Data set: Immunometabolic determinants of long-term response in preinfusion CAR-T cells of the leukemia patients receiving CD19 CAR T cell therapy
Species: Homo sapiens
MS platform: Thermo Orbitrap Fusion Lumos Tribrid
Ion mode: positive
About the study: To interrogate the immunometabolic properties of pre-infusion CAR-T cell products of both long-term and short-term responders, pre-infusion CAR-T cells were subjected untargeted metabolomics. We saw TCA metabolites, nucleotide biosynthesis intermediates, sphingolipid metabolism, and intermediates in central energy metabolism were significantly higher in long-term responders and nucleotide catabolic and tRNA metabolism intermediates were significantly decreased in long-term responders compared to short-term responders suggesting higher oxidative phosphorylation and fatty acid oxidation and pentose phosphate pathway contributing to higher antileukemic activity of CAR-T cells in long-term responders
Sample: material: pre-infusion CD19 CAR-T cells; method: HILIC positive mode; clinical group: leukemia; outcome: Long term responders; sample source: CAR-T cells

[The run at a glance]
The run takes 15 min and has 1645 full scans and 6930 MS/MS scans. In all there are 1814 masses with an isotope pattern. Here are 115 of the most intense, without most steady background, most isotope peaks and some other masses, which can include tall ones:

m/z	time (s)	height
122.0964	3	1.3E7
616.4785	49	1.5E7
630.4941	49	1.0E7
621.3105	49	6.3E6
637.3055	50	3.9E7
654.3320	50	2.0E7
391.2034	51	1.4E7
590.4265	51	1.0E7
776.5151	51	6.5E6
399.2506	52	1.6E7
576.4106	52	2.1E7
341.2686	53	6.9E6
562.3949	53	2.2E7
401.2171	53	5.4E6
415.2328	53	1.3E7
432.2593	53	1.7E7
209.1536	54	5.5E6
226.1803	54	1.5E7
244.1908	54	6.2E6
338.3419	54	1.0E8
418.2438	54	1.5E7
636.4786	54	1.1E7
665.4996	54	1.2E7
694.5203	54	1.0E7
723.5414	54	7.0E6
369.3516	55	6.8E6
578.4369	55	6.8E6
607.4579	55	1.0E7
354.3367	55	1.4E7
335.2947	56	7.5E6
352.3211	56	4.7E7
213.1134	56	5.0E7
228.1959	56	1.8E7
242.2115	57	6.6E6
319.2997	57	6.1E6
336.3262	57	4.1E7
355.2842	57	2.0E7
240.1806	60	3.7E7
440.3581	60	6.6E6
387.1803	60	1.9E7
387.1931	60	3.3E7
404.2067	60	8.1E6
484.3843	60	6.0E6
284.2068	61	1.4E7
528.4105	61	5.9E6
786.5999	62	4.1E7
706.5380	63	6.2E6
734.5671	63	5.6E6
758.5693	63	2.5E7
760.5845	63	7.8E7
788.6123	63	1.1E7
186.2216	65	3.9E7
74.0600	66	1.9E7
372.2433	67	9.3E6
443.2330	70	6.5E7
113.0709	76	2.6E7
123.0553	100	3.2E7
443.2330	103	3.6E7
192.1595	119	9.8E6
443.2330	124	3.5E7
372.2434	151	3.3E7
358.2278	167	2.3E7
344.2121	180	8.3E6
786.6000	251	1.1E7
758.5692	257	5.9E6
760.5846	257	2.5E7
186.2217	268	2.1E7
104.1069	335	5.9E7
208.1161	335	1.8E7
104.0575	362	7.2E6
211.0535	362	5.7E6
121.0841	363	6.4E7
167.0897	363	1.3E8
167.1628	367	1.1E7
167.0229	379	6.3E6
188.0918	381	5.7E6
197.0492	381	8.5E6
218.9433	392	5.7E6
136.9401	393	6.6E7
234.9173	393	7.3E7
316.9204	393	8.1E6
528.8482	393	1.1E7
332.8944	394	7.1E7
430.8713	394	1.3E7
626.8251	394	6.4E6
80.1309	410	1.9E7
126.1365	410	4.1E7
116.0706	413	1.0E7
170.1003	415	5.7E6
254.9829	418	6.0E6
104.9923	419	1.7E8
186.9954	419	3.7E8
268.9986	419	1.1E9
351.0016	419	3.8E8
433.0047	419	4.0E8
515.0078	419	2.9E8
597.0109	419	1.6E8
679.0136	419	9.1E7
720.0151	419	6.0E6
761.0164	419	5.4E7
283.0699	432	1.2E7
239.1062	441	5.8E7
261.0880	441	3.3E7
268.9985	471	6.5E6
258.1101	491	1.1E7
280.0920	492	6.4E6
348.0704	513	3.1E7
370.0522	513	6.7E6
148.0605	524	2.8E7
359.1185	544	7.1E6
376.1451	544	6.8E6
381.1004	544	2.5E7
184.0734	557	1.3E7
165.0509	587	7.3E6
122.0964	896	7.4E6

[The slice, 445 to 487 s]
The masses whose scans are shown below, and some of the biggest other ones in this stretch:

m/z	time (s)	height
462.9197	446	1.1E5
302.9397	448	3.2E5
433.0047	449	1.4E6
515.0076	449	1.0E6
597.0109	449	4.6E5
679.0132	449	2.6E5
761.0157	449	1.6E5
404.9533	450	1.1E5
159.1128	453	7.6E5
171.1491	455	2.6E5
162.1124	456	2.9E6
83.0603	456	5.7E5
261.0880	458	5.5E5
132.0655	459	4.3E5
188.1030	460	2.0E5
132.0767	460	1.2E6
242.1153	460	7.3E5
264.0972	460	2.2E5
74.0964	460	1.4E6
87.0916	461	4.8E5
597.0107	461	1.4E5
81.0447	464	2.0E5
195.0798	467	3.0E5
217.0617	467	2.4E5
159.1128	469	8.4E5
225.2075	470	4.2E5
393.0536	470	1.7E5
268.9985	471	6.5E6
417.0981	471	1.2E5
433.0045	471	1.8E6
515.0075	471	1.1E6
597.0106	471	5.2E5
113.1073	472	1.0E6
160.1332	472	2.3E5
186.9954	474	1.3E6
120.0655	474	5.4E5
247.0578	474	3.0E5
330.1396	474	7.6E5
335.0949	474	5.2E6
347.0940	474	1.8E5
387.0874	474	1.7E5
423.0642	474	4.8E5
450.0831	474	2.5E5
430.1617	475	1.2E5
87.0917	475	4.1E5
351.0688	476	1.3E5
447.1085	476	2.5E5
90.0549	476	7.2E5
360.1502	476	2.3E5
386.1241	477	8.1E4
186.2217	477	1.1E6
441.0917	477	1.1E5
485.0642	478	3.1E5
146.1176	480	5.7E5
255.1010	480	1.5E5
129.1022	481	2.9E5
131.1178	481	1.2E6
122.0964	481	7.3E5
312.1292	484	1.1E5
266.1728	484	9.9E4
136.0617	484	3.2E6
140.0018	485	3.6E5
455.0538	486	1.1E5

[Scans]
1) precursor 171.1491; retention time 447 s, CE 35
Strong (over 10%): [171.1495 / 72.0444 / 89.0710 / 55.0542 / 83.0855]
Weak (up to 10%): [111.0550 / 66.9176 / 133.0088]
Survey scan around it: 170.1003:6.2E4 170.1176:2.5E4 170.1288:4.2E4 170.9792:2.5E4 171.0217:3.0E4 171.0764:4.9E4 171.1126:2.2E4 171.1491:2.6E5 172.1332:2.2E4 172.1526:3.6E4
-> C9H19N2O+; most likely C9H18N2O as [M+H]+. No structure assigned. Estimated probability 0.88.
Candidates for C9H18N2O [M+H]+, with the chance of each:
- 3-Cyclohexyl-1,1-dimethylurea, CN(C)C(=O)NC1CCCCC1 (14%)
- something else (86%)
Annotated peaks:
- 55.0542: C4H7+
- 72.0444: C3H6NO+
- 83.0855: C6H11+
- 89.0710: C3H9N2O+
- 171.1495: C9H19N2O+ precursor

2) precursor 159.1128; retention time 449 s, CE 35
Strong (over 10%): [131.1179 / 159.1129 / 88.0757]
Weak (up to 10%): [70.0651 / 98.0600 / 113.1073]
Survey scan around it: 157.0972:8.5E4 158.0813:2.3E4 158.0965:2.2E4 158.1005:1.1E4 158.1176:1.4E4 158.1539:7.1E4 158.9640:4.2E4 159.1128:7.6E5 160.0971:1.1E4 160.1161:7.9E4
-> [M+H]+ of C7H14N2O2, probably 4-(2-hydroxyethyl)piperazine-1-carbaldehyde, O=CN1CCN(CCO)CC1. Estimated probability 0.74. Likely class: Diazinanes.
Candidates for C7H14N2O2 [M+H]+, with the chance of each:
- 4-(2-hydroxyethyl)piperazine-1-carbaldehyde, O=CN1CCN(CCO)CC1 (74%)
- 1-(2-hydroxyethyl)-3-methylpiperazin-2-one, CC1NCCN(CCO)C1=O (3%)
- something else (23%)
Annotated peaks:
- 70.0651: C4H8N+
- 88.0757: C4H10NO+
- 98.0600: C5H8NO+
- 113.1073: C6H13N2+
- 131.1179: C6H15N2O+
- 159.1129: C7H15N2O2+ precursor

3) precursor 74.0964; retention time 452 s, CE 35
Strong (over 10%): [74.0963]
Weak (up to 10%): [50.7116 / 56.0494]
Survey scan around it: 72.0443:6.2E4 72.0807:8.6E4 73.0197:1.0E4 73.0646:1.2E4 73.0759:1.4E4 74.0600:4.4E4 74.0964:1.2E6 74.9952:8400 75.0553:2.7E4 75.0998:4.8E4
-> Best ion formula, uncertain: C4H12N+. A better scan would help confirm this.

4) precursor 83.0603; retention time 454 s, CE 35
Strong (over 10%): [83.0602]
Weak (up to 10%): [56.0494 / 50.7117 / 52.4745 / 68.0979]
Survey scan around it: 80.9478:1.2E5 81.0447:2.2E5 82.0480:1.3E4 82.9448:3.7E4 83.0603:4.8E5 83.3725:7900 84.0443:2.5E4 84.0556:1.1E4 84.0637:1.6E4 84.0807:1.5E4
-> The ion is C4H7N2+. A better scan would help confirm this.

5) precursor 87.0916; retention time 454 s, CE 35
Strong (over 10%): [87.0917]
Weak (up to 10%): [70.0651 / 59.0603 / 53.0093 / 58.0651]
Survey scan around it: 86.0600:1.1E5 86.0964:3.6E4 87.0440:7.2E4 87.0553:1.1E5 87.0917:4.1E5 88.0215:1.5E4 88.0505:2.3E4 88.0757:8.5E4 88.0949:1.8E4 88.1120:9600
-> C4H11N2+; most likely C4H10N2 as [M+H]+. No structure assigned. Estimated probability 0.77.
Candidates for C4H10N2 [M+H]+, with the chance of each:
- Piperazine, C1CNCCN1 (24%)
- 2-methylazetidin-2-amine, CC1(N)CCN1 (9%)
- 1,3-dimethylaziridin-2-amine, CC1C(N)N1C (8%)
- something else (59%)
Annotated peaks:
- 58.0651: C3H8N+
- 59.0603: C2H7N2+
- 70.0651: C4H8N+
- 87.0917: C4H11N2+ precursor

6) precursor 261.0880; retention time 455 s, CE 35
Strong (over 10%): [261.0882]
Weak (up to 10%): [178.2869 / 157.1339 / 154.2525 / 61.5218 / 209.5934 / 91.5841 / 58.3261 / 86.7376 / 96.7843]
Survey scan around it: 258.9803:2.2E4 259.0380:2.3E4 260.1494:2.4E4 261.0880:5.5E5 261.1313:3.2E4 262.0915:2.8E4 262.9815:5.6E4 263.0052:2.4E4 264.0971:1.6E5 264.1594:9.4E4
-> The ion is C8H18N2NaO4S+. A better scan would help confirm this.

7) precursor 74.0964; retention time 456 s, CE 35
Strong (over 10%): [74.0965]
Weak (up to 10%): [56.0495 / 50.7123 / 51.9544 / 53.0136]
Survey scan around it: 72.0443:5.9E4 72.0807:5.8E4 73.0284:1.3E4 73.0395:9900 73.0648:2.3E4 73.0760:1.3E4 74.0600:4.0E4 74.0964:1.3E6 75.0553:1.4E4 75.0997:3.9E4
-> The ion is C4H12N+. Possibly formed in the source.

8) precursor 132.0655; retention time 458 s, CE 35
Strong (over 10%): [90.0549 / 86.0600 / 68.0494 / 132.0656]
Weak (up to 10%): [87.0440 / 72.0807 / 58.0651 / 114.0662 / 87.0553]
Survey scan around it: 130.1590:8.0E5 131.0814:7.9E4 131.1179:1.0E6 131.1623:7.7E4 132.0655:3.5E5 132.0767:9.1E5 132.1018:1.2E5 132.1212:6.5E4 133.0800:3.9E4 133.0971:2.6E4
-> [M+H]+ of C5H9NO3, probably N-acetylalanine, CC(=O)NC(C)C(=O)O. Estimated probability 0.72. Likely class: Carboxylic acids and derivatives. The spectrum may be mixed.
Candidates for C5H9NO3 [M+H]+, with the chance of each:
- N-acetylalanine, CC(=O)NC(C)C(=O)O (72%)
- something else (28%)
Annotated peaks:
- 58.0651: C3H8N+
- 68.0494: C4H6N+
- 86.0600: C4H8NO+
- 87.0440: C4H7O2+
- 90.0549: C3H8NO2+
- 132.0656: C5H10NO3+ precursor

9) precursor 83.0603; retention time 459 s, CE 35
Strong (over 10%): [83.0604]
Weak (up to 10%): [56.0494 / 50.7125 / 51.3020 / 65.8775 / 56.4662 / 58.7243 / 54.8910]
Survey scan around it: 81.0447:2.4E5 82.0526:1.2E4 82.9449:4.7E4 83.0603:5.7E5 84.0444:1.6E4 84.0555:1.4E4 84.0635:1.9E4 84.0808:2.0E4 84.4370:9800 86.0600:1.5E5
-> The ion is C4H7N2+. A better scan would help confirm this.

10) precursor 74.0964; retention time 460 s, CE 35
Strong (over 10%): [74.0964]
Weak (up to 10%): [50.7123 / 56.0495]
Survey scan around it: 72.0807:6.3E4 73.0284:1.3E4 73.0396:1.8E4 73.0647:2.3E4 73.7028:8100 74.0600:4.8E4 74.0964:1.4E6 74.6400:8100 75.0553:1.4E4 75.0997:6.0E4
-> The ion is C4H12N+. A better scan would help confirm this.

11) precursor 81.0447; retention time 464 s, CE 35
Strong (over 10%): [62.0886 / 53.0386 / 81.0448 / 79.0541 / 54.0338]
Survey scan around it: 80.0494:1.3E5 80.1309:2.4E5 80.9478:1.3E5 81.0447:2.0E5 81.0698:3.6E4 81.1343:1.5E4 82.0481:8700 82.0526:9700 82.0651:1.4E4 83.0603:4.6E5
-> Best ion formula, uncertain: C4H5N2+. A better scan would help confirm this.

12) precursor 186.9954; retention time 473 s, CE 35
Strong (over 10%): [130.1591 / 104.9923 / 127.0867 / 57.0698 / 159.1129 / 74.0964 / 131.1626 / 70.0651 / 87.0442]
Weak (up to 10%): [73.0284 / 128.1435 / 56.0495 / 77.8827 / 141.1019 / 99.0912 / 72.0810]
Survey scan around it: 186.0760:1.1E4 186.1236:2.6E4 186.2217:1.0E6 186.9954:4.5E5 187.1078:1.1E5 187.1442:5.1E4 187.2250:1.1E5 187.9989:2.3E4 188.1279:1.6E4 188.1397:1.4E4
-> Unassigned.

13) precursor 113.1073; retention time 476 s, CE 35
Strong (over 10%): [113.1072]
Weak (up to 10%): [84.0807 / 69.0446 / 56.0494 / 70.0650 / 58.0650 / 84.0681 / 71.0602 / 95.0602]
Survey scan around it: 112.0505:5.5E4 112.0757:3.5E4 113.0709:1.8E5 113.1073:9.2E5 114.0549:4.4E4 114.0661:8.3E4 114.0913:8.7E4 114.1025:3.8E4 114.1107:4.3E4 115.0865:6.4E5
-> Neutral formula C6H12N2 ([M+H]+); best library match 1,4-Diazabicyclo[2.2.2]octane, SMILES C1CN2CCN1CC2. Belongs to Diazinanes.
Annotated peaks:
- 56.0494: C3H6N+
- 58.0650: C3H8N+
- 70.0650: C4H8N+
- 84.0807: C5H10N+
- 113.1072: C6H13N2+ precursor

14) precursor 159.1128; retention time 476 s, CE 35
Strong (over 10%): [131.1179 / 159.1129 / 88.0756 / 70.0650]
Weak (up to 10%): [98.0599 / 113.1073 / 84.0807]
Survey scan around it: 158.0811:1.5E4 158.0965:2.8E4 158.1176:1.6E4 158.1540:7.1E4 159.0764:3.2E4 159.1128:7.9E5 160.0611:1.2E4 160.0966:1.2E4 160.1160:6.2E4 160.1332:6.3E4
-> The ion is C7H15N2O2+. Estimated probability 1.00. Likely class: Diazinanes.
Annotated peaks:
- 70.0650: C4H8N+
- 84.0807: C5H10N+
- 88.0756: C4H10NO+
- 98.0599: C5H8NO+
- 113.1073: C6H13N2+
- 131.1179: C6H15N2O+
- 159.1129: C7H15N2O2+ precursor

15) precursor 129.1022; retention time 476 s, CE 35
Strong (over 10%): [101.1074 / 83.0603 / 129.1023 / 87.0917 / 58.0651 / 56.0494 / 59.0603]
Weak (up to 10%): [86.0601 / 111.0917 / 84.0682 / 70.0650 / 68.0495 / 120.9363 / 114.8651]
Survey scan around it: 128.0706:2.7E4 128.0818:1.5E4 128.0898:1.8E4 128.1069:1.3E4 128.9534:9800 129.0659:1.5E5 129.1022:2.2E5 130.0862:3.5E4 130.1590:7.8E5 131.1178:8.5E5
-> C6H13N2O+; most likely C6H12N2O as [M+H]+. No structure assigned. Estimated probability 0.84.
Annotated peaks:
- 56.0494: C3H6N+
- 58.0651: C3H8N+
- 59.0603: C2H7N2+
- 68.0495: C4H6N+
- 70.0650: C4H8N+
- 83.0603: C4H7N2+
- 86.0601: C4H8NO+
- 87.0917: C4H11N2+
- 101.1074: C5H13N2+
- 111.0917: C6H11N2+
- 129.1023: C6H13N2O+ precursor

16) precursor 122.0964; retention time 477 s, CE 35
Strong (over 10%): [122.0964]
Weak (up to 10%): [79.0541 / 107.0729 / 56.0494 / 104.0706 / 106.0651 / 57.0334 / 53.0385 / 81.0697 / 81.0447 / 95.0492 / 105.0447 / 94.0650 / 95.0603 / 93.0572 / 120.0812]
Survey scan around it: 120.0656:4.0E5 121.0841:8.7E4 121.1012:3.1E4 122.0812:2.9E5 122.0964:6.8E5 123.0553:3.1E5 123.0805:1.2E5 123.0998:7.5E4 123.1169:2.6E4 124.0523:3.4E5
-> C8H12N+; most likely C8H11N as [M+H]+. No structure assigned. Estimated probability 0.97. Likely class: Pyridines and derivatives.
Candidates for C8H11N [M+H]+, with the chance of each:
- 2,4,6-Trimethylpyridine, Cc1cc(C)nc(C)c1 (41%)
- 2,3,6-trimethylpyridine, Cc1ccc(C)c(C)n1 (6%)
- something else (53%)
Annotated peaks:
- 53.0385: C4H5+
- 56.0494: C3H6N+
- 79.0541: C6H7+
- 81.0697: C6H9+
- 94.0650: C6H8N+
- 106.0651: C7H8N+
- 107.0729: C7H9N+•
- 122.0964: C8H12N+ precursor

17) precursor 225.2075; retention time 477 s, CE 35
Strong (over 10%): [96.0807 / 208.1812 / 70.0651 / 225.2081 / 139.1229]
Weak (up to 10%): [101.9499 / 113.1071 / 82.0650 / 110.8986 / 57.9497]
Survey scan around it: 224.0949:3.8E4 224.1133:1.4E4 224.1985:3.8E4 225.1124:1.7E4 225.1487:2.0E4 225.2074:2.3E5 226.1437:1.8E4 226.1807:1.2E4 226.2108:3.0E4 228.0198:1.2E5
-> C12H25N4+; most likely C12H24N4 as [M+H]+. No structure assigned. Estimated probability 0.91.
Candidates for C12H24N4 [M+H]+, with the chance of each:
- CC1CC2NC(C)NC3NC(C)CC(N1)C23 (14%)
- 5,12-dimethyl-1,4,8,11-tetrazacyclotetradeca-4,11-diene, CC1=NCCNCCC(C)=NCCNCC1 (10%)
- CC1CC2NC(C)CC3NC(C)CC(N1)N32 (4%)
- something else (72%)
Annotated peaks:
- 70.0651: C4H8N+
- 82.0650: C5H8N+
- 96.0807: C6H10N+
- 113.1071: C6H13N2+
- 139.1229: C8H15N2+
- 208.1812: C12H22N3+
- 225.2081: C12H25N4+ precursor

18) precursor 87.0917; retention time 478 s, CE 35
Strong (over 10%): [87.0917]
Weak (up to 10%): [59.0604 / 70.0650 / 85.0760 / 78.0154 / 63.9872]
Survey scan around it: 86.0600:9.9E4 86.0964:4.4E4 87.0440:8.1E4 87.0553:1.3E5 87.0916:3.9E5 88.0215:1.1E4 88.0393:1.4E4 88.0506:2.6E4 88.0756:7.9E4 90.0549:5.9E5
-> The ion is C4H11N2+. Estimated probability 1.00.
Annotated peaks:
- 59.0604: C2H7N2+
- 70.0650: C4H8N+
- 87.0917: C4H11N2+ precursor

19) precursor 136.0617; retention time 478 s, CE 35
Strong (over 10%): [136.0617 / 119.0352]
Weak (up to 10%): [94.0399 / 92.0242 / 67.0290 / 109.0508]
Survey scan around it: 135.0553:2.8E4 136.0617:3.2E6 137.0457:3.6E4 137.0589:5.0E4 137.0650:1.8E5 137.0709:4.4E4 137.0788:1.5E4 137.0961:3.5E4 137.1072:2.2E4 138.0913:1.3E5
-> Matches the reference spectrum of Adenine. Formula C5H5N5, ion [M+H]+, structure Nc1ncnc2[nH]cnc12. No standard was run, so an isomer is possible. Class: Imidazopyrimidines.
Annotated peaks:
- 67.0290: C3H3N2+
- 92.0242: C4H2N3+
- 94.0399: C4H4N3+
- 109.0508: C4H5N4+
- 119.0352: C5H3N4+
- 136.0617: C5H6N5+ precursor

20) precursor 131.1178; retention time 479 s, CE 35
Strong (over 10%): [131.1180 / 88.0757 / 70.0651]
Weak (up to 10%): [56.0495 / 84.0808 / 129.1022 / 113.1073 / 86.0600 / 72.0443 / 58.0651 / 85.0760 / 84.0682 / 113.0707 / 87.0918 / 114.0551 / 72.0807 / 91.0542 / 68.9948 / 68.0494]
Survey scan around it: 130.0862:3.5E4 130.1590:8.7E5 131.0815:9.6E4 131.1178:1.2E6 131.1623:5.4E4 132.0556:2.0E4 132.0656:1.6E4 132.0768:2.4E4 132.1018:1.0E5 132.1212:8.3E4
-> Level 3: C6H14N2O | [M+H]+ | 1-Piperazineethanol or isomer | C1CN(CCO)CCN1.
Annotated peaks:
- 56.0495: C3H6N+
- 58.0651: C3H8N+
- 70.0651: C4H8N+
- 84.0808: C5H10N+
- 88.0757: C4H10NO+
- 113.1073: C6H13N2+
- 131.1180: C6H15N2O+ precursor

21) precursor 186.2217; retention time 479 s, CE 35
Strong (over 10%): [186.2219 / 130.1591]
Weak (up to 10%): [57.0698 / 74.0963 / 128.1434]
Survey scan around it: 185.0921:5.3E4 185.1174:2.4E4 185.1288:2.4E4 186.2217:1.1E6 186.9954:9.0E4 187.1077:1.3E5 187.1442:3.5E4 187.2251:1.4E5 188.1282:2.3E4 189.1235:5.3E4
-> The ion is C12H28N+. Estimated probability 1.00. Likely class: Organonitrogen compounds.
Annotated peaks:
- 57.0698: C4H9+
- 74.0963: C4H12N+
- 128.1434: C8H18N+
- 130.1591: C8H20N+
- 186.2219: C12H28N+ precursor

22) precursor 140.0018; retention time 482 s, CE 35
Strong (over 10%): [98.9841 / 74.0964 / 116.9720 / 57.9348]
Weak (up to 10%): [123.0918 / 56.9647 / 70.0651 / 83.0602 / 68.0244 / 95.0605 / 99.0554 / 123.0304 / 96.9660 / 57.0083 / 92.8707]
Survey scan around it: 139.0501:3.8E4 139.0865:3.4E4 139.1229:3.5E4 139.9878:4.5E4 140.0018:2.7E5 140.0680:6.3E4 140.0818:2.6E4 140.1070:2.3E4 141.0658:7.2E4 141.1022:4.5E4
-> Reads as inorganic or metal-containing ion. Estimated probability 0.80.

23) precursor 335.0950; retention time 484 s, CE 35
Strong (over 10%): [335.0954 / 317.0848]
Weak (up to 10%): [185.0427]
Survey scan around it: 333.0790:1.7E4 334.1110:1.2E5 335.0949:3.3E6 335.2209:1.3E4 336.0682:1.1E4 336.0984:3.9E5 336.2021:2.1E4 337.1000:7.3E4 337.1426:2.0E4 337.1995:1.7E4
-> C11H20NaO10+; most likely C11H20O10 as [M+Na]+. No structure assigned. Estimated probability 0.98.
Candidates for C11H20O10 [M+Na]+, with the chance of each:
- Gaxilose, O=CC(O)C(O)C(CO)OC1OC(CO)C(O)C(O)C1O (20%)
- 2-O-b-Galactopyranosyl-xylose, OCC1OC(OC2C(O)OCC(O)C2O)C(O)C(O)C1O (11%)
- Galactose-beta-1,4-xylose, OCC1OC(OC2COC(O)C(O)C2O)C(O)C(O)C1O (9%)
- beta-Gal-(1->3)-Ara, OCC1OC(OC2C(O)COC(O)C2O)C(O)C(O)C1O (8%)
- something else (52%)
Annotated peaks:
- 185.0427: C6H10NaO5+
- 317.0848: C11H18NaO9+
- 335.0954: C11H20NaO10+ precursor

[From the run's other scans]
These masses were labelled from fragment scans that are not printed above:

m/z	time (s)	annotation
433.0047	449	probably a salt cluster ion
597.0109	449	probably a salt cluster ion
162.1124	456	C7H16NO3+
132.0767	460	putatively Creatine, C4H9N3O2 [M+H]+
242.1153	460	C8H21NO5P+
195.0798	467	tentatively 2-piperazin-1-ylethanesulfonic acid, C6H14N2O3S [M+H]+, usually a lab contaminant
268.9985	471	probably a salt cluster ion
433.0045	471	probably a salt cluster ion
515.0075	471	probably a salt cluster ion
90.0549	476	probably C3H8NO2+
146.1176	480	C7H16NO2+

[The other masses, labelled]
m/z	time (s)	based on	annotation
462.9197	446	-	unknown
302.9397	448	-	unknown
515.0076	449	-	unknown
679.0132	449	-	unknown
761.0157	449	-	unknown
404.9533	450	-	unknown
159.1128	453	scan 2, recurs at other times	likely 4-(2-hydroxyethyl)piperazine-1-carbaldehyde, C7H14N2O2 [M+H]+, usually a lab contaminant (perhaps background, or a peak's tail)
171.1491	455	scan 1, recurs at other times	probably C9H18N2O [M+H]+ (perhaps background, or a peak's tail)
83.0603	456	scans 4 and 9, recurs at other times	probably C4H7N2+ (perhaps background, or a peak's tail)
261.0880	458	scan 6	probably C8H18N2NaO4S+
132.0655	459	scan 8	likely N-acetylalanine, C5H9NO3 [M+H]+ (the spectrum may be mixed)
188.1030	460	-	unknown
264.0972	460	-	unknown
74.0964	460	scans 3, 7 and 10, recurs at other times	tentatively C4H12N+ (perhaps background, or a peak's tail)
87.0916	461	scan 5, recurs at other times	probably C4H10N2 [M+H]+ (perhaps background, or a peak's tail)
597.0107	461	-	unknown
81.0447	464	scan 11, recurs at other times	tentatively C4H5N2+ (perhaps background, or a peak's tail)
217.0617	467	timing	probably [M+Na]+ of the molecule that gives 195.0798 (tentatively 2-piperazin-1-ylethanesulfonic acid), usually a lab contaminant
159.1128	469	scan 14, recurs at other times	C7H15N2O2+ (perhaps background, or a peak's tail)
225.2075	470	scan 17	probably C12H24N4 [M+H]+
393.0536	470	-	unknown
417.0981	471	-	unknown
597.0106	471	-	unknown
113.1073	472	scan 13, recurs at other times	putatively 1,4-Diazabicyclo[2.2.2]octane, C6H12N2 [M+H]+, usually a lab contaminant (perhaps background, or a peak's tail)
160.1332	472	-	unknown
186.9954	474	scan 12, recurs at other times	unknown (perhaps background, or a peak's tail)
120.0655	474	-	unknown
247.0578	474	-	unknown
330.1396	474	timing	probably [M+NH4]+ of the molecule that gives 335.0949 (C11H20O10)
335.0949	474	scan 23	probably C11H20O10 [M+Na]+
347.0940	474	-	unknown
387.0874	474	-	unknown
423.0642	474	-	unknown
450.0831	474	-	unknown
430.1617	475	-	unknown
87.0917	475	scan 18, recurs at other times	C4H11N2+ (perhaps background, or a peak's tail)
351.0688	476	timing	probably [M+K]+ of the molecule that gives 335.0949 (C11H20O10)
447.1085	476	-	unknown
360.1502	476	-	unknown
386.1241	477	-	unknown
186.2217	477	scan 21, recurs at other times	C12H28N+ (perhaps background, or a peak's tail)
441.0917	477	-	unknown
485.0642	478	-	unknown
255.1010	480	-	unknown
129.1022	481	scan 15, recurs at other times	probably C6H12N2O [M+H]+ (perhaps background, or a peak's tail)
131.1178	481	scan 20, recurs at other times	tentatively 1-Piperazineethanol or an isomer, C6H14N2O [M+H]+, usually a lab contaminant (perhaps background, or a peak's tail)
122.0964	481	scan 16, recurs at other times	probably C8H11N [M+H]+ (perhaps background, or a peak's tail)
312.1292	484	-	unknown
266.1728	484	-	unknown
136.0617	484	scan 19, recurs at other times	putatively Adenine, C5H5N5 [M+H]+ (perhaps background, or a peak's tail)
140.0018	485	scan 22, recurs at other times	probably an inorganic or metal-containing ion (perhaps background, or a peak's tail)
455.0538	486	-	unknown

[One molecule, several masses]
- At 467 s, 2 masses probably come from one molecule, tentatively 2-piperazin-1-ylethanesulfonic acid (C6H14N2O3S), usually a lab contaminant: 195.0798 [M+H]+ and 217.0617 [M+Na]+.
- At 474 s, 3 masses probably come from one molecule, C11H20O10: 335.0949 [M+Na]+, 330.1396 [M+NH4]+ and 351.0688 [M+K]+.